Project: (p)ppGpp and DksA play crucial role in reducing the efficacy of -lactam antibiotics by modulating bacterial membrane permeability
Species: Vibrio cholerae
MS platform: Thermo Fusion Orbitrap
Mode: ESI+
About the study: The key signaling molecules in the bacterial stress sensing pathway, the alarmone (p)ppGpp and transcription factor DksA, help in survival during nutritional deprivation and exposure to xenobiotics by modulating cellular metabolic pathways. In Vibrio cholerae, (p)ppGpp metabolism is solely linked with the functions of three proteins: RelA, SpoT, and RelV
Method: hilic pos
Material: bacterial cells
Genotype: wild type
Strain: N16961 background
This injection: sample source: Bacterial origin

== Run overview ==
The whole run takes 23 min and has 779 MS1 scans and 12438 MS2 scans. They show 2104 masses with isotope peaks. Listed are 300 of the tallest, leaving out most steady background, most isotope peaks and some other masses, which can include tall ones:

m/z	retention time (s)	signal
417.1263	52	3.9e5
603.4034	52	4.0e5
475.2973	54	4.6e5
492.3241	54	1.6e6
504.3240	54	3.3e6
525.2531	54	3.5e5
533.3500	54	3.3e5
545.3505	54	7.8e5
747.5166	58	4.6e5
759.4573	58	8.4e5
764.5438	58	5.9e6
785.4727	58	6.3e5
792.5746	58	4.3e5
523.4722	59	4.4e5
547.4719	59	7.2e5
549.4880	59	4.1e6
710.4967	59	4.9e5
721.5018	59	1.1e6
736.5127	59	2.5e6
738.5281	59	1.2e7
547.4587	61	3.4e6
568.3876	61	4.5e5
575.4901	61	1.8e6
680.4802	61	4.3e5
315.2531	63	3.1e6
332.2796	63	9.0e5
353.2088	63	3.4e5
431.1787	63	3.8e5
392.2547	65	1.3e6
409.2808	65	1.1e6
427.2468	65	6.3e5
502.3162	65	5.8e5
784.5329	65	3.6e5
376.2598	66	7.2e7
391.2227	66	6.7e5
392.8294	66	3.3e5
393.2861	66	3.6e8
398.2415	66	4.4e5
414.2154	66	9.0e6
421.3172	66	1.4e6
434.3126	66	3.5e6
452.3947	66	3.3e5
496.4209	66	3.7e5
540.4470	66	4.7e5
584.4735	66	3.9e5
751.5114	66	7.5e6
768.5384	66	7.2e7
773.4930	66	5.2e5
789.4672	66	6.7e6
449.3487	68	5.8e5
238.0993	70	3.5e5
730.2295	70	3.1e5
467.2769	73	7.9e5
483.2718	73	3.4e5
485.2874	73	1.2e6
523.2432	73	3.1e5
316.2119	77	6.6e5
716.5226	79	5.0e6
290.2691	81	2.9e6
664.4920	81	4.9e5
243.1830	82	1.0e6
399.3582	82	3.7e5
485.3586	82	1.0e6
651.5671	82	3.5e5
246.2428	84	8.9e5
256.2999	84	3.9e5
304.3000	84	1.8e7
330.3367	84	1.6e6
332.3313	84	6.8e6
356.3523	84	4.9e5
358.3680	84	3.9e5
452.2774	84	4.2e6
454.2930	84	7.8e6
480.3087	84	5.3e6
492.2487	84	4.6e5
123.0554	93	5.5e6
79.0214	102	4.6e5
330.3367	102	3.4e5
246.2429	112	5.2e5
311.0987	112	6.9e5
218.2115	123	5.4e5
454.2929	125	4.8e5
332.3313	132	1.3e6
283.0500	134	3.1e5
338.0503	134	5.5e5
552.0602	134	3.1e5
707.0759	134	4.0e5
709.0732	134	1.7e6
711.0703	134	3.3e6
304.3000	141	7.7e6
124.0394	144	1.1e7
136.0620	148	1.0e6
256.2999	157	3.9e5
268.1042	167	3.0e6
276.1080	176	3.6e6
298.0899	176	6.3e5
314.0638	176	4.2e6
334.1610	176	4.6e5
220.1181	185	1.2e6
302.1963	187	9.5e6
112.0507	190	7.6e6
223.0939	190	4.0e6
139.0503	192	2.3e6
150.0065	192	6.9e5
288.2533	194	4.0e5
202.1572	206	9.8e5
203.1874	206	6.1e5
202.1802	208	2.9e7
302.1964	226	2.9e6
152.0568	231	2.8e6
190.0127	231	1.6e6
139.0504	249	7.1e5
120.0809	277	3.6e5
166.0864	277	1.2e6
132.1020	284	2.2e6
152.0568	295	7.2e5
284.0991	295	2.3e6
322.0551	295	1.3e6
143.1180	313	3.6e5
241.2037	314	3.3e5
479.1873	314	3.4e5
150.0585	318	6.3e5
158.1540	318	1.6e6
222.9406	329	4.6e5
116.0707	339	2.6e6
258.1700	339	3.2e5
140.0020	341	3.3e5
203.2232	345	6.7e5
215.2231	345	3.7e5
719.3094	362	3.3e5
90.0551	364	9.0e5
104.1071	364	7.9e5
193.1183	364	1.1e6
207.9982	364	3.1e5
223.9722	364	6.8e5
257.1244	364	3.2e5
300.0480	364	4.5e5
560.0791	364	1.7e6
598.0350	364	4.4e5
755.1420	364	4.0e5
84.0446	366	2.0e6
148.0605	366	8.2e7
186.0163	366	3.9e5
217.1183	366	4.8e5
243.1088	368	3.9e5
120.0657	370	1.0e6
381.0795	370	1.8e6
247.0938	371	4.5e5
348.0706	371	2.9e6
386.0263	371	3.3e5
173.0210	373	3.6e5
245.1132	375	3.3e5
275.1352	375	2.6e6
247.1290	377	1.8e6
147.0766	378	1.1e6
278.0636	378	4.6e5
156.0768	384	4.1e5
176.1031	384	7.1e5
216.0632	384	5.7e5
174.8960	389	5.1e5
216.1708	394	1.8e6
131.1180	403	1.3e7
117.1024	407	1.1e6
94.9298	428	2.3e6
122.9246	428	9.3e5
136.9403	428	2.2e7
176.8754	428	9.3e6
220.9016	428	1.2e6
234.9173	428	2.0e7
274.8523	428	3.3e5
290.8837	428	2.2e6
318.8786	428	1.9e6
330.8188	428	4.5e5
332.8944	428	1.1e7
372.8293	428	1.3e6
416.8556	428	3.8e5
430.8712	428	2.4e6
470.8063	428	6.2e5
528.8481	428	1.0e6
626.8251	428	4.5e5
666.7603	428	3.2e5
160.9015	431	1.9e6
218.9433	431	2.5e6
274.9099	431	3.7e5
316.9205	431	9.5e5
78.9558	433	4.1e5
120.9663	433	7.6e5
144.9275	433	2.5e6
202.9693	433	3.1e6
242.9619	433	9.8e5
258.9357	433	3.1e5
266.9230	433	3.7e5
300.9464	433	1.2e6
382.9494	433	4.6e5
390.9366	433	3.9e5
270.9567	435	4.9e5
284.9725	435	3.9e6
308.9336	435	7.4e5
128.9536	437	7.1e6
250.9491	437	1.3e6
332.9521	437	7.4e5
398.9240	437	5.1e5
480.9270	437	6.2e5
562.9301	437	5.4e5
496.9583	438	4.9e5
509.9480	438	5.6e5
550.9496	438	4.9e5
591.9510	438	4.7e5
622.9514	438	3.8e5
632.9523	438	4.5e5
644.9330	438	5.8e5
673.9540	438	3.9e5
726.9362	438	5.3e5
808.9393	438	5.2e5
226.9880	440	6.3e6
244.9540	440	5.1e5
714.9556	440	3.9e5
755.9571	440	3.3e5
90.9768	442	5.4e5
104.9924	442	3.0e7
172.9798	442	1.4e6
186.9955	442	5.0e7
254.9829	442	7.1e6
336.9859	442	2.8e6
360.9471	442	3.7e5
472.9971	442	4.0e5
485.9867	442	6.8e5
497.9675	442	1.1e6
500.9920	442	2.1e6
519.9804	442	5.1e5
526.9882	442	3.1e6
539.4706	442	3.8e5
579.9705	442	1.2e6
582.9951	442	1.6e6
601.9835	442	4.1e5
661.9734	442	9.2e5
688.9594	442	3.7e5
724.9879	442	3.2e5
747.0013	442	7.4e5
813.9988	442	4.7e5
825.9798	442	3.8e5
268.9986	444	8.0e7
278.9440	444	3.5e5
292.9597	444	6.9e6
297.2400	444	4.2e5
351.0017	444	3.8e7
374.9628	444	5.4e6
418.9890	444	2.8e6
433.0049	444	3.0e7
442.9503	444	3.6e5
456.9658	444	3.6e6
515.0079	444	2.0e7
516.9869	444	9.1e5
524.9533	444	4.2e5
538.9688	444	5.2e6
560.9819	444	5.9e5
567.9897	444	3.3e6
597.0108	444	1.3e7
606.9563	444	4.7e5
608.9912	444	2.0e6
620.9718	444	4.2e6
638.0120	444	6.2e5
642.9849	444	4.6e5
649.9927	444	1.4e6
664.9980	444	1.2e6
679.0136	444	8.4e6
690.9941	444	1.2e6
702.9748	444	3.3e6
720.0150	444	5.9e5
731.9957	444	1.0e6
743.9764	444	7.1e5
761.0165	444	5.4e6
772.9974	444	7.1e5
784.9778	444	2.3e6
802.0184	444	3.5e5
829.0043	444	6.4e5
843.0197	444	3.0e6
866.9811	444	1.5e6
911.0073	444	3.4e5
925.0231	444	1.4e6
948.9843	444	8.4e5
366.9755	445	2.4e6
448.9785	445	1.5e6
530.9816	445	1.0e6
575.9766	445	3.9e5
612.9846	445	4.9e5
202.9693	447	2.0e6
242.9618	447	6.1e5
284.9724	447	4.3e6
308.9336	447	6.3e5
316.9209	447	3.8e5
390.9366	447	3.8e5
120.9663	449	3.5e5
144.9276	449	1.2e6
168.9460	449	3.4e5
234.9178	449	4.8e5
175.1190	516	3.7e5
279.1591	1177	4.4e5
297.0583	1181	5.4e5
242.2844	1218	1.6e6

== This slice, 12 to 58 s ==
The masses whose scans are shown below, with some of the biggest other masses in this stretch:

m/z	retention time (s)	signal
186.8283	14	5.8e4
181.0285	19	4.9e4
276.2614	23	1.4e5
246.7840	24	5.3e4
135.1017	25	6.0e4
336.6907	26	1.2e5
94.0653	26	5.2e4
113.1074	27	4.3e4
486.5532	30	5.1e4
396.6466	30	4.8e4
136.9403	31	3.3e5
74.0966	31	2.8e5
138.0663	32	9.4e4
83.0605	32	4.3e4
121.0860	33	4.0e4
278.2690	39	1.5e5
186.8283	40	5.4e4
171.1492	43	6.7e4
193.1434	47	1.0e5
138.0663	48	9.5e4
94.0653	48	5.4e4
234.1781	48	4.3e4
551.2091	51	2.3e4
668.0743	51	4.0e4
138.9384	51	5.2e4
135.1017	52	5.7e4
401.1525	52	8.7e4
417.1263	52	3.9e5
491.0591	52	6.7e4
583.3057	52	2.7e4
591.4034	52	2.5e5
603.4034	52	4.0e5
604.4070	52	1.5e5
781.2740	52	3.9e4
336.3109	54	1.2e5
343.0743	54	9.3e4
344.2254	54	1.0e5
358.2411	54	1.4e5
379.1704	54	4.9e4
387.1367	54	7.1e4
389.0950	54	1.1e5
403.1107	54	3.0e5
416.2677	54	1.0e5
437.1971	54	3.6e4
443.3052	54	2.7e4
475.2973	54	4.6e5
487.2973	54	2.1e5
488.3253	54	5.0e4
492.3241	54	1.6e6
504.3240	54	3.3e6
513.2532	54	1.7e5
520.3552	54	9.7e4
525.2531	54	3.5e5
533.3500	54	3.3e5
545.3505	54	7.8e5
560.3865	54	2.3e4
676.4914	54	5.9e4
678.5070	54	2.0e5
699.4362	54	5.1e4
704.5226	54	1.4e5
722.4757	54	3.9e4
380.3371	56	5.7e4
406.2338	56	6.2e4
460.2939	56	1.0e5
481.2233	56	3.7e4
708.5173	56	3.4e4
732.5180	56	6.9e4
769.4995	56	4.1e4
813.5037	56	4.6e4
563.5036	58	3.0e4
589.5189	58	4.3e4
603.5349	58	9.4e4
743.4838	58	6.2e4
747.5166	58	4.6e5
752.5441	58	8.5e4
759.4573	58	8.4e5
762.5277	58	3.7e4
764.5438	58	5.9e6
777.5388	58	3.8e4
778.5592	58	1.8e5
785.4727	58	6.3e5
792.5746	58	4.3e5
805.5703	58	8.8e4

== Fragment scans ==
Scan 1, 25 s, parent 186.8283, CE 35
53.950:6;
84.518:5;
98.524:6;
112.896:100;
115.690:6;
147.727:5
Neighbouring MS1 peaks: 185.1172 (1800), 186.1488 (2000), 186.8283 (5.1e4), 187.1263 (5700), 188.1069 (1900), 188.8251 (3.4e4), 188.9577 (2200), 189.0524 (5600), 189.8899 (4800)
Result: Reads as inorganic or metal-containing ion. A better scan would help confirm this. Confidence 0.78.

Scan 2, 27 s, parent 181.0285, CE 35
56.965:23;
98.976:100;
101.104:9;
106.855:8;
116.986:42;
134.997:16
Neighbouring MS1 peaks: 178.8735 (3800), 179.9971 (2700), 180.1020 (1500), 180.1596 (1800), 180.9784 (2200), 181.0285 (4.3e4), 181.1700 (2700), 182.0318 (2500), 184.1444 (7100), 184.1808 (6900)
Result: Reads as inorganic or metal-containing ion. Confidence 0.80.

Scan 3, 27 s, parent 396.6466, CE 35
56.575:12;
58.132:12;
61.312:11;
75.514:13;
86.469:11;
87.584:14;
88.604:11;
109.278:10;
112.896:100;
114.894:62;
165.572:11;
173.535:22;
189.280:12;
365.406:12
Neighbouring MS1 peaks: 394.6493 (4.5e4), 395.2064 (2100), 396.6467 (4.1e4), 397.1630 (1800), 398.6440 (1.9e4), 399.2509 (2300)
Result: Reads as inorganic or metal-containing ion. A better scan would help confirm this. Confidence 0.78.

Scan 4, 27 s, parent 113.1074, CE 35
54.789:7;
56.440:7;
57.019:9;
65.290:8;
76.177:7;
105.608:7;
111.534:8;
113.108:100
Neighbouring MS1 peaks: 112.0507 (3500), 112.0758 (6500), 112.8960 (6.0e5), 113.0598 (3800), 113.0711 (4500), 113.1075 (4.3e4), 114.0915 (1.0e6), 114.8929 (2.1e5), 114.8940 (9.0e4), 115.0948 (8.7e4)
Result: Best ion formula, uncertain: C6H13N2+. A better scan would help confirm this. The spectrum may be mixed.

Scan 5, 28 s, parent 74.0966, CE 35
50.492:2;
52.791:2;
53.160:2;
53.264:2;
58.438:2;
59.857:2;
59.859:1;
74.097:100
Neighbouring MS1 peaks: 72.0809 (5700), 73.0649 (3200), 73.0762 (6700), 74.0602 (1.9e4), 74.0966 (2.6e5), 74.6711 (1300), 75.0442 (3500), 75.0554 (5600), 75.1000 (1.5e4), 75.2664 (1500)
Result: Best ion formula, uncertain: C4H12N+. Possibly formed in the source.

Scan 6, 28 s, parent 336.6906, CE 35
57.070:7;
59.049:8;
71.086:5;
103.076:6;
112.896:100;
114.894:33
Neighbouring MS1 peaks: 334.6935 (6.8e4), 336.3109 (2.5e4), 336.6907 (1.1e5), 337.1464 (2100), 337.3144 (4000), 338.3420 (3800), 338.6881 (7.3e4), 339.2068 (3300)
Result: Reads as inorganic or metal-containing ion. Confidence 0.80.

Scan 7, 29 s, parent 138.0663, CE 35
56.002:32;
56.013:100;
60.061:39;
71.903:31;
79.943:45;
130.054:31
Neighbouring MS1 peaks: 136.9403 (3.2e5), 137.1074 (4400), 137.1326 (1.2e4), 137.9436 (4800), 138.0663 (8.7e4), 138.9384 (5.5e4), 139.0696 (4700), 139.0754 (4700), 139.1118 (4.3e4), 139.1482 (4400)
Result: Ion C6H8N3O+, likely [M+H]+ of C6H7N3O; structure open. Much of the strong signal is not assigned to this ion.

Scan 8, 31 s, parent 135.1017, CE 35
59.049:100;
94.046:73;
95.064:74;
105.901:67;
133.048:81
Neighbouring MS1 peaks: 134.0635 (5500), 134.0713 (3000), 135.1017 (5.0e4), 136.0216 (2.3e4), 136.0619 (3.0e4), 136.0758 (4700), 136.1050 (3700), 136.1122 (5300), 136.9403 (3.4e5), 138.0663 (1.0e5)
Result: Ion C6H15O3+, likely [M+H]+ of C6H14O3; structure open. Much of the strong signal is not assigned to this ion.

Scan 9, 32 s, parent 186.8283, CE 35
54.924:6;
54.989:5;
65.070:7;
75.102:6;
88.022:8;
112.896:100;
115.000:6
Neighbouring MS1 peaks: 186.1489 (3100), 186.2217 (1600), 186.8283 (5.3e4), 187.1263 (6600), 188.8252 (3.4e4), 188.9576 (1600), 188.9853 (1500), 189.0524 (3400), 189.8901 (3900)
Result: Reads as inorganic or metal-containing ion. A better scan would help confirm this. Confidence 0.78.

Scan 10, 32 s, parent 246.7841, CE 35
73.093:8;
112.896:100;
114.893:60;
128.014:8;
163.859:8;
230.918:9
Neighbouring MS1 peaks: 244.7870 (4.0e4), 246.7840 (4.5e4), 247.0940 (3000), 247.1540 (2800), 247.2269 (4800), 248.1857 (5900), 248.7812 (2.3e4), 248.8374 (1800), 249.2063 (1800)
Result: Reads as inorganic or metal-containing ion. Confidence 0.65.

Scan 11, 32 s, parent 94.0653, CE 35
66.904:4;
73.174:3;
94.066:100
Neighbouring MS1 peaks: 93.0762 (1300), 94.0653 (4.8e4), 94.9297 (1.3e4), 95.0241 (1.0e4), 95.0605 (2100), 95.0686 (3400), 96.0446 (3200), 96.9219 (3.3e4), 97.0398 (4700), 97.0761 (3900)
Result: Composition C6H8N+; not identified further. A better scan would help confirm this.

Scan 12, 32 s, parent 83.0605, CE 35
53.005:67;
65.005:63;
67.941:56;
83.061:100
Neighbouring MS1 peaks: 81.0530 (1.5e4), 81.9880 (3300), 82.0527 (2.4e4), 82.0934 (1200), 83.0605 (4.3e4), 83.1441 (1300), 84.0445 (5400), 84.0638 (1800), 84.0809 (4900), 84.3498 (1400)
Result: Best ion formula, uncertain: C4H7N2+. Much of the strong signal is not assigned to this ion.

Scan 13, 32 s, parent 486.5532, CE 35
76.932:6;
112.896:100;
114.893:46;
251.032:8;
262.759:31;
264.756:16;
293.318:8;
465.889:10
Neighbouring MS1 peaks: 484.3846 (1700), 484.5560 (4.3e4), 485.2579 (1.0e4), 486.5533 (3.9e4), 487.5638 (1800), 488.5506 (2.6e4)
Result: Reads as inorganic or metal-containing ion. Confidence 0.80.

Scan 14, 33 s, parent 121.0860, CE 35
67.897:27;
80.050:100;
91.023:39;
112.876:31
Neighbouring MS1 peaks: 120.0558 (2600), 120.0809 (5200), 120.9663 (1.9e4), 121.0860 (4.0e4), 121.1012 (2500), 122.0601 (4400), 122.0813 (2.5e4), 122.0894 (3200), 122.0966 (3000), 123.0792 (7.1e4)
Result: Best ion formula, uncertain: C5H13O3+. Much of the strong signal is not assigned to this ion.

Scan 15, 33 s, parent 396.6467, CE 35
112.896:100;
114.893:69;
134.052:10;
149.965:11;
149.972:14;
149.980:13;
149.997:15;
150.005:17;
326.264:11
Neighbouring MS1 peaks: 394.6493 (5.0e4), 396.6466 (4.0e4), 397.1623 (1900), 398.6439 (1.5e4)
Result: Reads as inorganic or metal-containing ion. Confidence 0.80.

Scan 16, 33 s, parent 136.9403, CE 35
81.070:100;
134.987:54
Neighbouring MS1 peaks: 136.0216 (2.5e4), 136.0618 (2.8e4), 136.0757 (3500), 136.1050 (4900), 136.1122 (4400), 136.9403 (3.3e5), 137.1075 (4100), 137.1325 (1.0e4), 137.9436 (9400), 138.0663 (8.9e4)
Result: Reads as inorganic or metal-containing ion. A better scan would help confirm this. Confidence 0.78.

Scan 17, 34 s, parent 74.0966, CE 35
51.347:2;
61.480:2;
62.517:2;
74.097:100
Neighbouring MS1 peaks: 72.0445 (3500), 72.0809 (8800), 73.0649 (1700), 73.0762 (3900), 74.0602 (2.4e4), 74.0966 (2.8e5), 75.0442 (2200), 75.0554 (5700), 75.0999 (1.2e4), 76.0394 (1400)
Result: Best ion formula, uncertain: C4H12N+. Possibly formed in the source.

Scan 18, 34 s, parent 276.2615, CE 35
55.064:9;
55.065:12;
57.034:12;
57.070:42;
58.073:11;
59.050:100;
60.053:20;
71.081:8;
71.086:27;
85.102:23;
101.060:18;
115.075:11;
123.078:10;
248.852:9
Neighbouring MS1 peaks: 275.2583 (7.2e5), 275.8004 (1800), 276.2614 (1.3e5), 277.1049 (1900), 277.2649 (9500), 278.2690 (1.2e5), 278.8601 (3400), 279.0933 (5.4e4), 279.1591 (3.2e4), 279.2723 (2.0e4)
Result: Ion C16H35O3+, likely [M+H]+ of C16H34O3; structure open. What was isolated is the M+1 isotope of that ion. Confidence 0.92.

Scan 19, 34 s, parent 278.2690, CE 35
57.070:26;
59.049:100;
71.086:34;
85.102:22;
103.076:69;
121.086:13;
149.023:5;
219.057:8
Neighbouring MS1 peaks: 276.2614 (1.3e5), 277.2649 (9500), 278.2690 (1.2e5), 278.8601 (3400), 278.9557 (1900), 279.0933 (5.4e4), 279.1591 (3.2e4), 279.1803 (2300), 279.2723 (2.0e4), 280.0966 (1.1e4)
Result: [M+NH4]+ of C15H32O3; a weak lead is 1-[2-(2-methoxyethoxy)ethoxy]decane, CCCCCCCCCCOCCOCCOC or something close to it. Confidence 0.52. Class: Organooxygen compounds.
Peak assignments: 57.070: C4H9+ | 59.049: C3H7O+ | 71.086: C5H11+ | 85.102: C6H13+ | 103.076: C5H11O2+ | 121.086: C5H13O3+

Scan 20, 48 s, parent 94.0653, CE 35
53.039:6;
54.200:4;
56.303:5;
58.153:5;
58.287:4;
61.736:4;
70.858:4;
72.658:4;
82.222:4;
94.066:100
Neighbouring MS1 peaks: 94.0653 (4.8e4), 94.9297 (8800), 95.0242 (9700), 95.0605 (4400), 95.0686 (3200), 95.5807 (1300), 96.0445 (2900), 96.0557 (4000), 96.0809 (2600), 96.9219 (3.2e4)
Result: Composition C6H8N+; not identified further. A better scan would help confirm this.

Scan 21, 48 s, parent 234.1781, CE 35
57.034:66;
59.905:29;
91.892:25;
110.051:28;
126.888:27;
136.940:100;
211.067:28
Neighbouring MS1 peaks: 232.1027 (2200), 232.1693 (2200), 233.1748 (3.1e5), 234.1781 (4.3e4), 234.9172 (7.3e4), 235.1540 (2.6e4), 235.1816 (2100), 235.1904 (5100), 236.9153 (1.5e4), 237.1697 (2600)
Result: Best ion formula, uncertain: C12H25O4+. What was isolated is the M+1 isotope of that ion. The spectrum may be mixed.

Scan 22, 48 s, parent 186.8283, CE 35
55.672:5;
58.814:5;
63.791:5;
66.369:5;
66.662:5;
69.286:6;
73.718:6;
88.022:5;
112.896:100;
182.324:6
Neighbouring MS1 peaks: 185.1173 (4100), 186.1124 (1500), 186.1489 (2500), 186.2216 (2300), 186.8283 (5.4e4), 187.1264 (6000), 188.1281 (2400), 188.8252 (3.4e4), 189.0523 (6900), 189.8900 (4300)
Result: Reads as inorganic or metal-containing ion. A better scan would help confirm this. Confidence 0.78.

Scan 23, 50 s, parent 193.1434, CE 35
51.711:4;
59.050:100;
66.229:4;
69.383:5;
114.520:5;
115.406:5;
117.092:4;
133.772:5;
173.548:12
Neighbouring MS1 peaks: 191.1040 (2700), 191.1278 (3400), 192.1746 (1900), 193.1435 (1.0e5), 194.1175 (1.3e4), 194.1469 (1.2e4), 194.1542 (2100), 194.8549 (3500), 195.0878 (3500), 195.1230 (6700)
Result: Ion C9H21O4+, likely [M+H]+ of C9H20O4; structure open. Confidence 0.98. Class: Organooxygen compounds.
Ranked candidates for C9H20O4 [M+H]+: 2-[2-(2-hydroxypropoxy)propoxy]propan-1-ol, CC(O)COC(C)COC(C)CO, p=11% | 3-[3-(3-hydroxypropoxy)propoxy]propan-1-ol, OCCCOCCCOCCCO, p=11% | 1-[2-(2-hydroxypropoxy)propoxy]propan-2-ol, CC(O)COCC(C)OCC(C)O, p=5% | not listed, p=73%
Peak assignments: 59.050: C3H7O+ | 117.092: C6H13O2+ loss of C3H8O2

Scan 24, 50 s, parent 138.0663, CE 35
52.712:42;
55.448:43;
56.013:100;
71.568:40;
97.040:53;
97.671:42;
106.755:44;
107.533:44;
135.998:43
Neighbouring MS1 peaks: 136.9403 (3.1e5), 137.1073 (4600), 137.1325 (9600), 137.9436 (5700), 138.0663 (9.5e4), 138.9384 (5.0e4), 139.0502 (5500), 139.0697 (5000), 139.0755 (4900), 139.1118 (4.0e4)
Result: Composition C6H8N3O+; not identified further. Much of the strong signal is not assigned to this ion.

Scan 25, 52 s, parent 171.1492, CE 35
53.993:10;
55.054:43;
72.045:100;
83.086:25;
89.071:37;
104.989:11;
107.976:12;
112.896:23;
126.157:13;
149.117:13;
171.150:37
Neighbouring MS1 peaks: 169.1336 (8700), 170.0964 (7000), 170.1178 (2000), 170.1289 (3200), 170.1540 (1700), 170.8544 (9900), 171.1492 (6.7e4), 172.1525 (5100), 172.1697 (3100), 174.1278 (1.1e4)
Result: [M+H]+ of C9H18N2O; best candidate, uncertain: 3-Cyclohexyl-1,1-dimethylurea, CN(C)C(=O)NC1CCCCC1. Confidence 0.58.
Ranked candidates for C9H18N2O [M+H]+: 3-Cyclohexyl-1,1-dimethylurea, CN(C)C(=O)NC1CCCCC1, p=58% | N,N,4,4,6-pentamethyl-5,6-dihydro-1,3-oxazin-2-amine, CC1CC(C)(C)N=C(N(C)C)O1, p=5% | not listed, p=37%
Peak assignments: 55.054: C4H7+ | 72.045: C3H6NO+ loss of C6H13N | 83.086: C6H11+ loss of C3H8N2O | 89.071: C3H9N2O+ loss of C6H10 | 171.150: C9H19N2O+ (precursor)

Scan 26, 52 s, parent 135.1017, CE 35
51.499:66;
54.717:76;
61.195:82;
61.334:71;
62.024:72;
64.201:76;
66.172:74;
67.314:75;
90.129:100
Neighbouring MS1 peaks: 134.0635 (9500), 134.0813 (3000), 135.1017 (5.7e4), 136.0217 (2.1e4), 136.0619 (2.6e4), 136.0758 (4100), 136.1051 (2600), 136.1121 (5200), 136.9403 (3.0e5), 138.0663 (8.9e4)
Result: Composition C6H15O3+; not identified further. A better scan would help confirm this. Much of the strong signal is not assigned to this ion.

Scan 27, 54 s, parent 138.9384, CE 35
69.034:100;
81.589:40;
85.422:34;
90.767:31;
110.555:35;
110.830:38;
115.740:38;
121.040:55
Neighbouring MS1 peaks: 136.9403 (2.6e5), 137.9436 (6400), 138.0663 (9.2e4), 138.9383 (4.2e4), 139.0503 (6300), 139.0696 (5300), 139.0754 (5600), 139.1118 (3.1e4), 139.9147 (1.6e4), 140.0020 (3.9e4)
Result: Best ion formula, uncertain: C4HClNaS+. A better scan would help confirm this. Much of the strong signal is not assigned to this ion. The spectrum may be mixed.

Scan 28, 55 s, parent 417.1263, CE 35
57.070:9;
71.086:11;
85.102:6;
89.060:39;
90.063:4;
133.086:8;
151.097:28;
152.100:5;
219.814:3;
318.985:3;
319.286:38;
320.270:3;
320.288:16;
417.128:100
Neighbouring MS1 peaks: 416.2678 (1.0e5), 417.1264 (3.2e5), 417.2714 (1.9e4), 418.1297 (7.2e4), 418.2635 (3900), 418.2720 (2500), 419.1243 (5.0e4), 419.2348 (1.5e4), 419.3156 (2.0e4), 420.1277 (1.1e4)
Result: Fragments with one fitting formula: 151.097 C6H15O4+, 133.086 C6H13O3+, 89.060 C4H9O2+, 85.102 C6H13+, 71.086 C5H11+, 57.070 C4H9+.

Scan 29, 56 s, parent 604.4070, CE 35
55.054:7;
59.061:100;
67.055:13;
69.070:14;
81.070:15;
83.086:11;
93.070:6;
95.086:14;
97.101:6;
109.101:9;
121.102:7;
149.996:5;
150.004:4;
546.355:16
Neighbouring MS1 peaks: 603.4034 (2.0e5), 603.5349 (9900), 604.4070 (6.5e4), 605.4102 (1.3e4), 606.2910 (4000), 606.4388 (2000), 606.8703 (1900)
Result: Fragments with one fitting formula: 121.102 C9H13+, 109.101 C8H13+, 97.101 C7H13+, 95.086 C7H11+, 93.070 C7H9+, 83.086 C6H11+, 81.070 C6H9+, 69.070 C5H9+, 67.055 C5H7+, 59.061 C2H7N2+, 55.054 C4H7+. Tentative formulas, best first: C32H54N5O6+, score 0.16.

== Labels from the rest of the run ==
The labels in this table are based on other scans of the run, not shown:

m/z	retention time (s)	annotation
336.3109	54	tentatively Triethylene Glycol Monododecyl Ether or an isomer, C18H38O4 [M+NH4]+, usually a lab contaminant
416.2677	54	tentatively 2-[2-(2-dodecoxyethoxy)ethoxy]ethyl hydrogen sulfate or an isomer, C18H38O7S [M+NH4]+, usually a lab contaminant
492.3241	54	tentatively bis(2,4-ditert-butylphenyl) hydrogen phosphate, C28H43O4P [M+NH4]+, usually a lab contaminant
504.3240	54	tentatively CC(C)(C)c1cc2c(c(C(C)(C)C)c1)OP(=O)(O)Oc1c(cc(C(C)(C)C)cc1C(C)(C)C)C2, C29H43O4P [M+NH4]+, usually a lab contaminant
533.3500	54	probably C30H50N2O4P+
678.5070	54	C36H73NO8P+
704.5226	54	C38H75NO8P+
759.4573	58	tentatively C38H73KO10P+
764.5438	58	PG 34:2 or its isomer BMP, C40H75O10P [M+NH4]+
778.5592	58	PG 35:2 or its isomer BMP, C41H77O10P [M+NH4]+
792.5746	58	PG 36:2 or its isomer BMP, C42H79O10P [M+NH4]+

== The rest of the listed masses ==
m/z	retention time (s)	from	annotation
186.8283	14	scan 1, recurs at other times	probably an inorganic or metal-containing ion (perhaps background, or a peak's tail)
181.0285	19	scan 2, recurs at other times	probably an inorganic or metal-containing ion (perhaps background, or a peak's tail)
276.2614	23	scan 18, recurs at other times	perhaps an isotope peak of C16H35O3+ (perhaps background, or a peak's tail)
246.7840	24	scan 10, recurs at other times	probably an inorganic or metal-containing ion (perhaps background, or a peak's tail)
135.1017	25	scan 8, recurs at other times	probably C6H14O3 [M+H]+ (the spectrum may be mixed) (perhaps background, or a peak's tail)
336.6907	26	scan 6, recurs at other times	probably an inorganic or metal-containing ion (perhaps background, or a peak's tail)
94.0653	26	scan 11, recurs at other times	probably C6H8N+ (perhaps background, or a peak's tail)
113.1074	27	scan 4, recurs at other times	tentatively C6H13N2+ (the spectrum may be mixed) (perhaps background, or a peak's tail)
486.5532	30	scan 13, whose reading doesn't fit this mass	unassigned
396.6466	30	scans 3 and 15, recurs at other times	probably an inorganic or metal-containing ion (perhaps background, or a peak's tail)
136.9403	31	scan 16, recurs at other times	probably an inorganic or metal-containing ion (perhaps background, or a peak's tail)
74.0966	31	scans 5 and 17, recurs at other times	tentatively C4H12N+ (perhaps background, or a peak's tail)
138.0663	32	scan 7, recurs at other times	probably C6H7N3O [M+H]+ (the spectrum may be mixed) (perhaps background, or a peak's tail)
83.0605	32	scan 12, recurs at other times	tentatively C4H7N2+ (the spectrum may be mixed) (perhaps background, or a peak's tail)
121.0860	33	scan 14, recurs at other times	tentatively C5H13O3+ (the spectrum may be mixed) (perhaps background, or a peak's tail)
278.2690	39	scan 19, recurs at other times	tentatively 1-[2-(2-methoxyethoxy)ethoxy]decane or an isomer, C15H32O3 [M+NH4]+, usually a lab contaminant (perhaps background, or a peak's tail)
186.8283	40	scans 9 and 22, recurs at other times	probably an inorganic or metal-containing ion (perhaps background, or a peak's tail)
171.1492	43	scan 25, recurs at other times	tentatively 3-Cyclohexyl-1,1-dimethylurea, C9H18N2O [M+H]+ (perhaps background, or a peak's tail)
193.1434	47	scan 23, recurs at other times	probably C9H20O4 [M+H]+ (perhaps background, or a peak's tail)
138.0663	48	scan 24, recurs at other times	probably C6H8N3O+ (the spectrum may be mixed) (perhaps background, or a peak's tail)
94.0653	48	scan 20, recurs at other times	probably C6H8N+ (perhaps background, or a peak's tail)
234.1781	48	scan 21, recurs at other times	perhaps an isotope peak of C12H25O4+ (perhaps background, or a peak's tail)
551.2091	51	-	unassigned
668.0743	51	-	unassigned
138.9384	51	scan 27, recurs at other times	tentatively C4HClNaS+ (the spectrum may be mixed) (perhaps background, or a peak's tail)
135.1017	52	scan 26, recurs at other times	probably C6H15O3+ (the spectrum may be mixed) (perhaps background, or a peak's tail)
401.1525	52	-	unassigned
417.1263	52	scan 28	unassigned
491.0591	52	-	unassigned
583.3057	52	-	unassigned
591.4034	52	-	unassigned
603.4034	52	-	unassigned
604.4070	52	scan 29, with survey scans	probably an isotope peak of 603.4034
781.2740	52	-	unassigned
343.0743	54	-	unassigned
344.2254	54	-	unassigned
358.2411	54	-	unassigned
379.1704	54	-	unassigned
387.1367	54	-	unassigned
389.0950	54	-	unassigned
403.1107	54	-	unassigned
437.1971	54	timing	probably [M+K]+ of the molecule that gives 416.2677 (C18H38O7S), usually a lab contaminant
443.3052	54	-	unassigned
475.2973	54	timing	probably [M+H]+ of the molecule that gives 492.3241 (C28H43O4P), usually a lab contaminant
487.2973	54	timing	probably [M+H]+ of the molecule that gives 504.3240 (C29H43O4P), usually a lab contaminant
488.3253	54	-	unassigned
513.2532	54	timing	probably [M+K]+ of the molecule that gives 492.3241 (C28H43O4P), usually a lab contaminant
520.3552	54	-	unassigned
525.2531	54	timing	probably [M+K]+ of the molecule that gives 504.3240 (C29H43O4P), usually a lab contaminant
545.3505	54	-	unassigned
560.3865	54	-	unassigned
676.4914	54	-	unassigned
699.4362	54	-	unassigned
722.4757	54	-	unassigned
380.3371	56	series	probably a PEG-type polymer or detergent, one of a series 44.026 Da apart in neutral mass
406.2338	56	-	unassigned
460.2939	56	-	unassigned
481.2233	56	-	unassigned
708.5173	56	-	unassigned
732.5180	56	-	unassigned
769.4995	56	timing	probably [M+Na]+ of the molecule that gives 764.5438 (PG 34:2 or its isomer BMP)
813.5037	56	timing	probably [M+K]+ of the molecule that gives 792.5746 (PG 36:2 or its isomer BMP)
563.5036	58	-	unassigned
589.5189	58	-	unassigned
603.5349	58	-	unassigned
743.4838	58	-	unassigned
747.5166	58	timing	probably [M+H]+ of the molecule that gives 764.5438 (PG 34:2 or its isomer BMP)
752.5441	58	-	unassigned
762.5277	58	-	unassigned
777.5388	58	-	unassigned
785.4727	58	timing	probably [M+K]+ of the molecule that gives 764.5438 (PG 34:2 or its isomer BMP)
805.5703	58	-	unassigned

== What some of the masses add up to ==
- At 54 s, 3 masses probably come from one molecule, tentatively CC(C)(C)c1cc2c(c(C(C)(C)C)c1)OP(=O)(O)Oc1c(cc(C(C)(C)C)cc1C(C)(C)C)C2 (C29H43O4P), usually a lab contaminant: 504.3240 [M+NH4]+, 487.2973 [M+H]+ and 525.2531 [M+K]+.
- At 54 s, 3 masses probably come from one molecule, tentatively bis(2,4-ditert-butylphenyl) hydrogen phosphate (C28H43O4P), usually a lab contaminant: 492.3241 [M+NH4]+, 475.2973 [M+H]+ and 513.2532 [M+K]+.
- At 54 s, 2 masses probably come from one molecule, tentatively 2-[2-(2-dodecoxyethoxy)ethoxy]ethyl hydrogen sulfate or an isomer (C18H38O7S), usually a lab contaminant: 416.2677 [M+NH4]+ and 437.1971 [M+K]+.
- At 58 s, 4 masses probably come from one molecule, PG 34:2 or its isomer BMP (C40H75O10P): 764.5438 [M+NH4]+, 747.5166 [M+H]+, 769.4995 [M+Na]+ and 785.4727 [M+K]+.
- At 58 s, 2 masses probably come from one molecule, PG 36:2 or its isomer BMP (C42H79O10P): 792.5746 [M+NH4]+ and 813.5037 [M+K]+.